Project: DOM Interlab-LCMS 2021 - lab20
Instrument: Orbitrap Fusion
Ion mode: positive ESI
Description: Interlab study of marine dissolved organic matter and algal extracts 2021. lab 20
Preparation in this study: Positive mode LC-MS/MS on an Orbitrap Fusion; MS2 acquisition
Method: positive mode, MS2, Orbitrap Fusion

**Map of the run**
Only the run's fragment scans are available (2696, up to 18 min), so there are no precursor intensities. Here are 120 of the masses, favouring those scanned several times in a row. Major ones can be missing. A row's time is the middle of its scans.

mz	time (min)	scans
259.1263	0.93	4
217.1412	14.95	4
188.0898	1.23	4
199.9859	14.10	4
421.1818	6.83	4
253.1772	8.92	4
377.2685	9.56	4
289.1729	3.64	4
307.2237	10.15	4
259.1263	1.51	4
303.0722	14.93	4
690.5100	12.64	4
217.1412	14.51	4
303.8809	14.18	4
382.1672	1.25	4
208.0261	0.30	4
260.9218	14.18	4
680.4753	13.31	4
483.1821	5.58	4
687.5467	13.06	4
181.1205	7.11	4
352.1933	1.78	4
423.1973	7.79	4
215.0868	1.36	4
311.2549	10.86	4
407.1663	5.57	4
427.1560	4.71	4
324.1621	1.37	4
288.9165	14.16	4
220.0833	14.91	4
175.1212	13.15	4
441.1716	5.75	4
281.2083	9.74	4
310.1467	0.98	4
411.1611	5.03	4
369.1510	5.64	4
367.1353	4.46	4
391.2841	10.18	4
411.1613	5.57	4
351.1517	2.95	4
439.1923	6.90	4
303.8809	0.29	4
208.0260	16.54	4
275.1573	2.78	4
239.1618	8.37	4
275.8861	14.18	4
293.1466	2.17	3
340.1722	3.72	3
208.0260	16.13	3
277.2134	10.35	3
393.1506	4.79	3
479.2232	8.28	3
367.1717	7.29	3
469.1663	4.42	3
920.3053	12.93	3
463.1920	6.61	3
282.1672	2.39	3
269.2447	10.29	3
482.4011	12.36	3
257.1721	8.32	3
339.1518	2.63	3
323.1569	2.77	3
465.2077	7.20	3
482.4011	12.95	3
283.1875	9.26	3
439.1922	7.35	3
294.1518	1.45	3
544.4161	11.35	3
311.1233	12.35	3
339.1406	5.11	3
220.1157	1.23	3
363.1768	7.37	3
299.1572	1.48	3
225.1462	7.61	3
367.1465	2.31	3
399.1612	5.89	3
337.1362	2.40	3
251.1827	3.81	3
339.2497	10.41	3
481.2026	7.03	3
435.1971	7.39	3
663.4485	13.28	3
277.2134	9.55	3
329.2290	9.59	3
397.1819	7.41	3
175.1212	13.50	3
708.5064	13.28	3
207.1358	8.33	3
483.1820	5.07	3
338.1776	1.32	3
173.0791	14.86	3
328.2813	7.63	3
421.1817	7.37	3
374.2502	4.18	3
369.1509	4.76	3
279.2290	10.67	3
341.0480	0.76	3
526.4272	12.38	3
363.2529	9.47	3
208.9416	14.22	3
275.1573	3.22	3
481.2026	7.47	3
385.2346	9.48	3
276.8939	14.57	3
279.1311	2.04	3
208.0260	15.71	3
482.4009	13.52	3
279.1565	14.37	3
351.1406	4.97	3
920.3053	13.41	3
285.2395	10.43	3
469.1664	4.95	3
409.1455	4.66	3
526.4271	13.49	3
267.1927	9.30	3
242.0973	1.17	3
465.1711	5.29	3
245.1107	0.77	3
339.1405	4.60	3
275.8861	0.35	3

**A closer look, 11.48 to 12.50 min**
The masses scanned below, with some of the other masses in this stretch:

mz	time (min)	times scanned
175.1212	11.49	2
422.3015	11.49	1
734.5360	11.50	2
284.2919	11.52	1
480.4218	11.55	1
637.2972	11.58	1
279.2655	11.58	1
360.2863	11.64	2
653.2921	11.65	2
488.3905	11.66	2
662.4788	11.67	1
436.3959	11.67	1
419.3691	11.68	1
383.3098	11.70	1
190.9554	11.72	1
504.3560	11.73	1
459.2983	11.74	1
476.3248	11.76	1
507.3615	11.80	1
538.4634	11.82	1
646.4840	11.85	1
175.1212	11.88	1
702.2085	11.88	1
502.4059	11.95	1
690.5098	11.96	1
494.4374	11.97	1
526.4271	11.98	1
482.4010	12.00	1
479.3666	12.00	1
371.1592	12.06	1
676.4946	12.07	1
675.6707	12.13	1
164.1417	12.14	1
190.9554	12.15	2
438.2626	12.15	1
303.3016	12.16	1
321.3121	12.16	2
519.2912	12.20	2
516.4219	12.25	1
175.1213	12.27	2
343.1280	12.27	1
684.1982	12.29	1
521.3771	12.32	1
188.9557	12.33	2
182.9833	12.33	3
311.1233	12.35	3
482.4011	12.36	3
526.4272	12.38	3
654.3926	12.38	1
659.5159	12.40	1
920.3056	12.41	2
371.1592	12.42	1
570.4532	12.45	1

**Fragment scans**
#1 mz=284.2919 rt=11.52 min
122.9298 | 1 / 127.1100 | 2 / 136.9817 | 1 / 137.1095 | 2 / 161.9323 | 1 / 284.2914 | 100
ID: The ion is C18H38NO+.

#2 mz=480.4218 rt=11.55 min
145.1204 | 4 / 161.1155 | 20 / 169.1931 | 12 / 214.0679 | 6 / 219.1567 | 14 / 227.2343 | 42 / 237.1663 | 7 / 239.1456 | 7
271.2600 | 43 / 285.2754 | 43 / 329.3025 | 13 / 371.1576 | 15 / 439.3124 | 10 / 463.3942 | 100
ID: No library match. Formula: undetermined. Neutral losses: NH3 to 463.3942. Low-mass fragments fit 169.1931 C12H25+, 161.1155 C8H17O3+.

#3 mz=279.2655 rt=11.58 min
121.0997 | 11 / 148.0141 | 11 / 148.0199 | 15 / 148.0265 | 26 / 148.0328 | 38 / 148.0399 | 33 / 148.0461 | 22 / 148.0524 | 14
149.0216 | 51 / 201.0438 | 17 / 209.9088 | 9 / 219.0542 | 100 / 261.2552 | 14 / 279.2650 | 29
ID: The ion is C19H35O+. A better scan would help confirm this.

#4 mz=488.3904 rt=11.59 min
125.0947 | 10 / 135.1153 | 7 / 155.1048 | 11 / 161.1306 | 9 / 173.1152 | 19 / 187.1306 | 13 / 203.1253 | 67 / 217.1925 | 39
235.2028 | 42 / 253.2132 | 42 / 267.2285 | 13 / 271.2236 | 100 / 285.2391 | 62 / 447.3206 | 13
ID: Likely formula C27H50O6 ([M+NH4]+, ion C27H54NO6+). (p = 0.88).
Peaks:
285.2391 C17H33O3+
271.2236 C16H31O3+
267.2285 C17H31O2+
253.2132 C16H29O2+
235.2028 C16H27O+
217.1925 C16H25+
203.1253 C10H19O4+
187.1306 C10H19O3+
173.1152 C9H17O3+
161.1306 C12H17+
155.1048 C9H15O2+
135.1153 C10H15+
125.0947 C8H13O+

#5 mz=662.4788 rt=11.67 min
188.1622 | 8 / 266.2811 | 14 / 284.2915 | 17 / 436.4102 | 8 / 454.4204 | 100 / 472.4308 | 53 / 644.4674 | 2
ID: Best ion formula, uncertain: C35H68NO10+. (p = 0.64).
Peaks:
472.4308 C28H58NO4+
454.4204 C28H56NO3+
436.4102 C28H54NO2+
284.2915 C18H38NO+
266.2811 C18H36N+
188.1622 C10H22NO2+

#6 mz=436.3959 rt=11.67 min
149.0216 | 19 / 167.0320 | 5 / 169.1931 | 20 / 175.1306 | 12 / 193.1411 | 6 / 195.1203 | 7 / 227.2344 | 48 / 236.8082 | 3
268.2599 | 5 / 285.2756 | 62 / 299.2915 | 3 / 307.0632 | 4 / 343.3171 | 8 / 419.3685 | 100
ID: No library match. Formula: undetermined. Neutral losses: NH3 to 419.3685. Low-mass fragments fit 169.1931 C12H25+.

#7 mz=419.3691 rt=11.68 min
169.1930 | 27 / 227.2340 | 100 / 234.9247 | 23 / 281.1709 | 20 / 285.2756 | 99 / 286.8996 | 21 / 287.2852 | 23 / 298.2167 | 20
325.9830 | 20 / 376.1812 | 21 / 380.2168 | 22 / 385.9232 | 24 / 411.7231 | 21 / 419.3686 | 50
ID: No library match. Formula: undetermined. Low-mass fragments fit 169.1930 C12H25+.

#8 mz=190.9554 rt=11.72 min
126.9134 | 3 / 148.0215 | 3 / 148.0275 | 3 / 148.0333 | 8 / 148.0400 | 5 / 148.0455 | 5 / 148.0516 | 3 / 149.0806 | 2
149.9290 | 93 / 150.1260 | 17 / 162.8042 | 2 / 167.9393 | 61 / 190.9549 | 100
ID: Likely inorganic or metal-containing ion. (p = 0.80)

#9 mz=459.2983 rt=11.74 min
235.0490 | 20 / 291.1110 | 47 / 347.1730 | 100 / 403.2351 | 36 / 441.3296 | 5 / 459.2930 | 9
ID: Best ion formula, uncertain: C28H44O3P+. (p = 0.78). Likely class: Benzene and substituted derivatives.
Peaks:
459.2930 precursor
403.2351 C24H36O3P+ loss of C4H8
347.1730 C20H28O3P+
291.1110 C16H20O3P+
235.0490 C12H12O3P+
Possible structures for C28H43O3P [M+H]+ (probability):
bis(2,4-ditert-butylphenyl) hydrogen phosphite, CC(C)(C)c1ccc(OP(O)Oc2ccc(C(C)(C)C)cc2C(C)(C)C)c(C(C)(C)C)c1 0.45
not listed 0.55

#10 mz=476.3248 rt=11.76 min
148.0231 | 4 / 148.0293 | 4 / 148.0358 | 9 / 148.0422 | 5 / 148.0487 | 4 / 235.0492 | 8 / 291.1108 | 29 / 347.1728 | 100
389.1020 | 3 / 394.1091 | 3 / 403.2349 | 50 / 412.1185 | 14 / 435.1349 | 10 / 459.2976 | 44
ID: Best ion formula, uncertain: C28H47NO3P+. (p = 0.72). Likely class: Benzene and substituted derivatives.
Peaks:
459.2976 C28H44O3P+ loss of NH3
403.2349 C24H36O3P+ loss of C4H11N
347.1728 C20H28O3P+
291.1108 C16H20O3P+
235.0492 C12H12O3P+
Possible structures for C28H43O3P [M+NH4]+ (probability):
bis(2,4-ditert-butylphenyl) hydrogen phosphite, CC(C)(C)c1ccc(OP(O)Oc2ccc(C(C)(C)C)cc2C(C)(C)C)c(C(C)(C)C)c1 0.44
not listed 0.56

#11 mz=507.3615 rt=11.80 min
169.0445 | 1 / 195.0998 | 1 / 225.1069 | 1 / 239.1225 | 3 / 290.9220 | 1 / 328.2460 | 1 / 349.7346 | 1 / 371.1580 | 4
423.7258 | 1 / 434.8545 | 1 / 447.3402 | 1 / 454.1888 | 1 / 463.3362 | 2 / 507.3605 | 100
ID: Best ion formula, uncertain: C28H52NaO6+. Another ion of the same compound would help confirm this.

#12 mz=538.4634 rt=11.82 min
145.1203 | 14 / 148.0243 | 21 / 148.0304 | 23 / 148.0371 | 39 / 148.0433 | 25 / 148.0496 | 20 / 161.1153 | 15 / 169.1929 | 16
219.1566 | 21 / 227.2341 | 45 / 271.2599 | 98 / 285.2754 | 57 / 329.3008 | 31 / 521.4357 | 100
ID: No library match. Formula: undetermined. Neutral losses: NH3 to 521.4357. Low-mass fragments fit 169.1929 C12H25+, 161.1153 C8H17O3+, 148.0371 C8H6NO2+, 145.1203 C8H17O2+.

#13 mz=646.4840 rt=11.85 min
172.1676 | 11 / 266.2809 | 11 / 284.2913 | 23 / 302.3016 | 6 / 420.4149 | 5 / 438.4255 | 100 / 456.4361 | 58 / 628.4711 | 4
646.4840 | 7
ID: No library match. Ranked ion formulas (unconfirmed): C35H68NO9+ 0.57. Top candidate: [M+H]+ of C35H67NO9. If C35H68NO9+: assigned ions: 628.4711 C35H66NO8+, 456.4361 C28H58NO3+, 438.4255 C28H56NO2+, 420.4149 C28H54NO+, 302.3016 C18H40NO2+, 284.2913 C18H38NO+, 266.2809 C18H36N+, 172.1676 C10H22NO+.

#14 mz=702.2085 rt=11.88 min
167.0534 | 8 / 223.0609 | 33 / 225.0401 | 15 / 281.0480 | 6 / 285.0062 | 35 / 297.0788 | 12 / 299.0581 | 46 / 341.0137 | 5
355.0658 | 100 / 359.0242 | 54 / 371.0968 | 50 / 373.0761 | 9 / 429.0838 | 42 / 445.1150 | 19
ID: Likely siloxane background ion. (p = 0.95)

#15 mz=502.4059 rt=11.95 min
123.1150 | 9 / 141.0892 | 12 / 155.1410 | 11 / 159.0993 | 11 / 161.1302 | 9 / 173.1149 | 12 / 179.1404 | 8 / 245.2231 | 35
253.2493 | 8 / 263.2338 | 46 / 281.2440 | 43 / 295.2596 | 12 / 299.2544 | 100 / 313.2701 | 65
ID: Best ion formula, uncertain: C28H56NO6+. (p = 0.56).
Peaks:
313.2701 C19H37O3+
299.2544 C18H35O3+
295.2596 C19H35O2+
281.2440 C18H33O2+
263.2338 C18H31O+
253.2493 C17H33O+
245.2231 C18H29+
179.1404 C12H19O+
173.1149 C9H17O3+
161.1302 C12H17+
159.0993 C8H15O3+
155.1410 C10H19O+
141.0892 C8H13O2+
123.1150 C9H15+

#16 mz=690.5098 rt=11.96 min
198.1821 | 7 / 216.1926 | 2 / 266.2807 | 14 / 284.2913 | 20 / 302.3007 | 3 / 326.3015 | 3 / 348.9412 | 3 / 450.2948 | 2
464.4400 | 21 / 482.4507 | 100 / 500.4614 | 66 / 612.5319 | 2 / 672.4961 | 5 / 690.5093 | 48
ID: Likely the lipid HexCer 31:1;O4 (C37H71NO10, [M+H]+). (p = 0.77).
Peaks:
690.5093 precursor
672.4961 C37H70NO9+ loss of H2O
500.4614 C30H62NO4+
482.4507 C30H60NO3+
464.4400 C30H58NO2+
284.2913 C18H38NO+
266.2807 C18H36N+
198.1821 C12H24NO+

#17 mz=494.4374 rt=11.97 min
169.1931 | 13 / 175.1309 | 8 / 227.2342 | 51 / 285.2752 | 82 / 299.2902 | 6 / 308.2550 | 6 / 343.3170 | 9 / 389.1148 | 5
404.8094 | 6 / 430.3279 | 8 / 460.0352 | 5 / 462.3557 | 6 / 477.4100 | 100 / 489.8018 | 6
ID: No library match. Formula: undetermined. Neutral losses: NH3 to 477.4100. Low-mass fragments fit 169.1931 C12H25+.

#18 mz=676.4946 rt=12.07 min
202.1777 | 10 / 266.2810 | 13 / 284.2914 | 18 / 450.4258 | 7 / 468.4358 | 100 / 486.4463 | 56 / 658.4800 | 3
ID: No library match. Ranked ion formulas (unconfirmed): C36H70NO10+ 0.39.

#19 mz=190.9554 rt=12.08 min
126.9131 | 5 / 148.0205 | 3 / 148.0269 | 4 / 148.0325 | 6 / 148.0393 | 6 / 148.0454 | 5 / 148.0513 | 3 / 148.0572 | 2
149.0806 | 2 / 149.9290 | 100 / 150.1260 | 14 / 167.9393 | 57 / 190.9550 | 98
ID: Likely inorganic or metal-containing ion. (p = 0.80)

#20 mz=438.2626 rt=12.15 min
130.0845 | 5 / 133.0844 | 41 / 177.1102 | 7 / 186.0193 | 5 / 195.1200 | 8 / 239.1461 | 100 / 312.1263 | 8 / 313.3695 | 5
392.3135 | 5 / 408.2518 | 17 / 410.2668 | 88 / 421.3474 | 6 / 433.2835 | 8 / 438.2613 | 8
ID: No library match. Formula: undetermined. Neutral losses: CO to 410.2668, CH2O to 408.2518. Low-mass fragments fit 133.0844 C6H13O3+, 130.0845 C6H12NO2+. Possible markers: 133.0844 (polyethylene glycol unit).

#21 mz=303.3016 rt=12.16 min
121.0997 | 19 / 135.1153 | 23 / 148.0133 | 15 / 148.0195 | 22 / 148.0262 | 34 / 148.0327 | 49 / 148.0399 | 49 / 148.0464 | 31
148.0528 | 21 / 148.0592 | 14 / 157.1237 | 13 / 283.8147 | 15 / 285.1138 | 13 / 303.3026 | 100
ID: The ion is C22H39+. May be an in-source fragment. Much of the strong signal is not assigned to this ion.

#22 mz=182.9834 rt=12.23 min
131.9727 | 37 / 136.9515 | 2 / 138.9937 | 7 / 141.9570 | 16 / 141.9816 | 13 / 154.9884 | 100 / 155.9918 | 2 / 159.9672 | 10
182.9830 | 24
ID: Likely inorganic or metal-containing ion. (p = 0.80)

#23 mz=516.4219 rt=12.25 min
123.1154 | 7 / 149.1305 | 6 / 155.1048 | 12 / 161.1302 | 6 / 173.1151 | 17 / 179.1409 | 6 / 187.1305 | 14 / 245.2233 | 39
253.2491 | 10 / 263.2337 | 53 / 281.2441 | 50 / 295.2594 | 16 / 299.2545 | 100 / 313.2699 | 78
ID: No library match. Ranked ion formulas (unconfirmed): C29H58NO6+ 0.61. Top candidate: [M+NH4]+ of C29H54O6. If C29H58NO6+: fragment formulas: 313.2699 C19H37O3+, 299.2545 C18H35O3+, 295.2594 C19H35O2+, 281.2441 C18H33O2+, 263.2337 C18H31O+, 253.2491 C17H33O+, 245.2233 C18H29+, 187.1305 C10H19O3+, 179.1409 C12H19O+, 173.1151 C9H17O3+, 161.1302 C12H17+, 155.1048 C9H15O2+, 149.1305 C11H17+, 123.1154 C9H15+.

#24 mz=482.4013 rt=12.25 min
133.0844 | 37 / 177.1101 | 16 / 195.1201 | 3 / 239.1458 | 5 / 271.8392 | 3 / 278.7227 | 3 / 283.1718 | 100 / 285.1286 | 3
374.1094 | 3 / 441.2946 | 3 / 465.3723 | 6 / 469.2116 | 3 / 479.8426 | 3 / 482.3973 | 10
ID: Likely formula C25H52O7 ([M+NH4]+, ion C25H56NO7+). (p = 0.85).
Peaks:
482.3973 precursor
465.3723 C25H53O7+ loss of NH3
283.1718 C12H27O7+
239.1458 C10H23O6+
Possible structures for C25H52O7 [M+NH4]+ (probability):
CCCCCCCCCCCCCOCCOCCOCCOCCOCCOCCO 0.24
CCCCCCCCCCCC(C)OCCOCCOCCOCCOCCOCCO (in silico) 0.08
not listed 0.68

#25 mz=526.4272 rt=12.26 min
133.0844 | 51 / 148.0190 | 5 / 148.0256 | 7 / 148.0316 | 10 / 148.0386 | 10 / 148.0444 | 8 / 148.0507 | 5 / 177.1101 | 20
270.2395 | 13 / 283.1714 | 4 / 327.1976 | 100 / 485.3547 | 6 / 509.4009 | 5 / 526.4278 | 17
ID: Likely formula C27H56O8 ([M+NH4]+, ion C27H60NO8+). A better scan would help confirm this. (p = 0.84).
Peaks:
526.4278 precursor
327.1976 C14H31O8+
283.1714 C12H27O7+
270.2395 C16H32NO2+

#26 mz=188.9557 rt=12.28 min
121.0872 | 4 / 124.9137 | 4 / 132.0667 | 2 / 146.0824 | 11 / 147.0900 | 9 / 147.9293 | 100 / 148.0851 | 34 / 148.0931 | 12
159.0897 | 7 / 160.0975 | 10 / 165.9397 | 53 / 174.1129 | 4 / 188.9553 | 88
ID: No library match. Formula: undetermined.

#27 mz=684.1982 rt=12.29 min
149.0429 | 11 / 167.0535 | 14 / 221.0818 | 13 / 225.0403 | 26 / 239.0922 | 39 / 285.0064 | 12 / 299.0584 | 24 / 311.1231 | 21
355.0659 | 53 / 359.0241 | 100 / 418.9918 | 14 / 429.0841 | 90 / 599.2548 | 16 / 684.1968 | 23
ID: Likely siloxane background ion. (p = 0.95)

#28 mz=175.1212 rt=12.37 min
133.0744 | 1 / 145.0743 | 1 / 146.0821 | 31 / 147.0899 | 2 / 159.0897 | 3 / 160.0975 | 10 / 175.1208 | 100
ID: Likely formula C11H14N2 ([M+H]+, ion C11H15N2+). (p = 0.91).
Peaks:
175.1208 precursor
160.0975 C10H12N2+•
159.0897 C10H11N2+ loss of CH4
147.0899 C9H11N2+ loss of C2H4
146.0821 C9H10N2+•
Possible structures (probability):
6-methyl-2-propyl-1H-benzimidazole, CCCc1nc2ccc(C)cc2[nH]1 as [M+H]+ 0.19
1-ethyl-2,3-dimethylbenzimidazol-3-ium, CCn1c(C)[n+](C)c2ccccc21 as [M]+ 0.03
not listed 0.78

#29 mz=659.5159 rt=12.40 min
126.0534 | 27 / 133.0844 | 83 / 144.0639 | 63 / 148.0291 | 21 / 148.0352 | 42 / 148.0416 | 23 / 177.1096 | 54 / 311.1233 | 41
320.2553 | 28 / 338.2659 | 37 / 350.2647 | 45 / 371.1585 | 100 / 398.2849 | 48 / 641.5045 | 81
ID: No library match. Formula: undetermined. Neutral losses: H2O to 641.5045. Low-mass fragments fit 144.0639 C6H10NO3+, 133.0844 C6H13O3+, 126.0534 C6H8NO2+. Possible markers: 133.0844 (polyethylene glycol unit).

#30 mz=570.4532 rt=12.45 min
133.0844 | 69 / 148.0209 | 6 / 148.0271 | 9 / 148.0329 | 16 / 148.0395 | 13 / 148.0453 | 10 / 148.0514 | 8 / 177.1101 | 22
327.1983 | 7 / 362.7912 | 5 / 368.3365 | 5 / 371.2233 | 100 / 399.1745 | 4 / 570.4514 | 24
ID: Best ion formula, uncertain: C29H64NO9+. A better scan would help confirm this. (p = 0.60).
Peaks:
570.4514 precursor
371.2233 C16H35O9+
327.1983 C14H31O8+
177.1101 C8H17O4+
133.0844 C6H13O3+
Possible structures for C29H60O9 [M+NH4]+ (probability):
CCCCCCCCCCCC(C)OCCOCCOCCOCCOCCOCCOCCOCCO 0.13
CCCCCCCCCCCCCOCCOCCOCCOCCOCCOCCOCCOCCO 0.03
not listed 0.84

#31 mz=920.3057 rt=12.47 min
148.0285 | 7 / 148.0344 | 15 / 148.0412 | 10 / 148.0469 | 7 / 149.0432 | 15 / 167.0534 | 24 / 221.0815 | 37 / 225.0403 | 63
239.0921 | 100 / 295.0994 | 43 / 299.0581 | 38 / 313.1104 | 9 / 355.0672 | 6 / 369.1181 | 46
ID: Likely siloxane background ion. (p = 0.95)

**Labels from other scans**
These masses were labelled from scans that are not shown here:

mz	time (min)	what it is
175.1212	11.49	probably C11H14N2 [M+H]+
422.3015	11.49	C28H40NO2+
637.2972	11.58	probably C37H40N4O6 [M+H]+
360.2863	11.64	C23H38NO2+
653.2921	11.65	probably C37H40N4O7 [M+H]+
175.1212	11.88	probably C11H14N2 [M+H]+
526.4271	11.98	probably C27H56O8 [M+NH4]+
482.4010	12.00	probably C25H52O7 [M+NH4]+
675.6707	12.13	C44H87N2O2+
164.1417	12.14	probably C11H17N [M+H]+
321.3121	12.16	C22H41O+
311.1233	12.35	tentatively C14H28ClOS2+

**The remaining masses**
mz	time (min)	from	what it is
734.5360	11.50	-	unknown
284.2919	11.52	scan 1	probably C18H38NO+
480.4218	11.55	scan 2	unknown
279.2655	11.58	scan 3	probably C19H35O+
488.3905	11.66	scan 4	probably C27H50O6 [M+NH4]+
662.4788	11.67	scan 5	tentatively C35H68NO10+
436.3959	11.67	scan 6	unknown
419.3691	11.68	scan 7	unknown
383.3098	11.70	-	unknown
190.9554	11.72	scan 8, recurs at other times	probably an inorganic or metal-containing ion (perhaps background, or a peak's tail)
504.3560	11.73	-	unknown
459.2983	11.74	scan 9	tentatively C28H44O3P+
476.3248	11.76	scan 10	tentatively C28H47NO3P+
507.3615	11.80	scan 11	tentatively C28H52NaO6+
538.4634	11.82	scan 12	unknown
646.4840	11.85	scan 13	unknown
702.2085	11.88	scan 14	probably a siloxane background ion
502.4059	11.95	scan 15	tentatively C28H56NO6+
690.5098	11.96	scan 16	likely HexCer 31:1;O4, C37H71NO10 [M+H]+
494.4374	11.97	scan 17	unknown
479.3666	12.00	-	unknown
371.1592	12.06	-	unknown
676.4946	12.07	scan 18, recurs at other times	unknown (perhaps background, or a peak's tail)
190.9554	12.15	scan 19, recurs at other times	probably an inorganic or metal-containing ion (perhaps background, or a peak's tail)
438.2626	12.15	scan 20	unknown
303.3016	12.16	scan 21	probably C22H39+ (the spectrum may be mixed)
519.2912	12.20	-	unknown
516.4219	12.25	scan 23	unknown
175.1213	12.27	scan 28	probably C11H14N2 [M+H]+
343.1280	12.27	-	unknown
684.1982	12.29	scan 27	probably a siloxane background ion
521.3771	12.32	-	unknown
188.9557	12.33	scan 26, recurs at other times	unknown (perhaps background, or a peak's tail)
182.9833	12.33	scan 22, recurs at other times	probably an inorganic or metal-containing ion (perhaps background, or a peak's tail)
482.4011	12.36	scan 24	probably C25H52O7 [M+NH4]+
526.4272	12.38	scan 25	probably C27H56O8 [M+NH4]+
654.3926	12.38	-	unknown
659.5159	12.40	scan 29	unknown
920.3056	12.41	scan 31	probably a siloxane background ion
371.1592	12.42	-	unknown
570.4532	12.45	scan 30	tentatively C29H64NO9+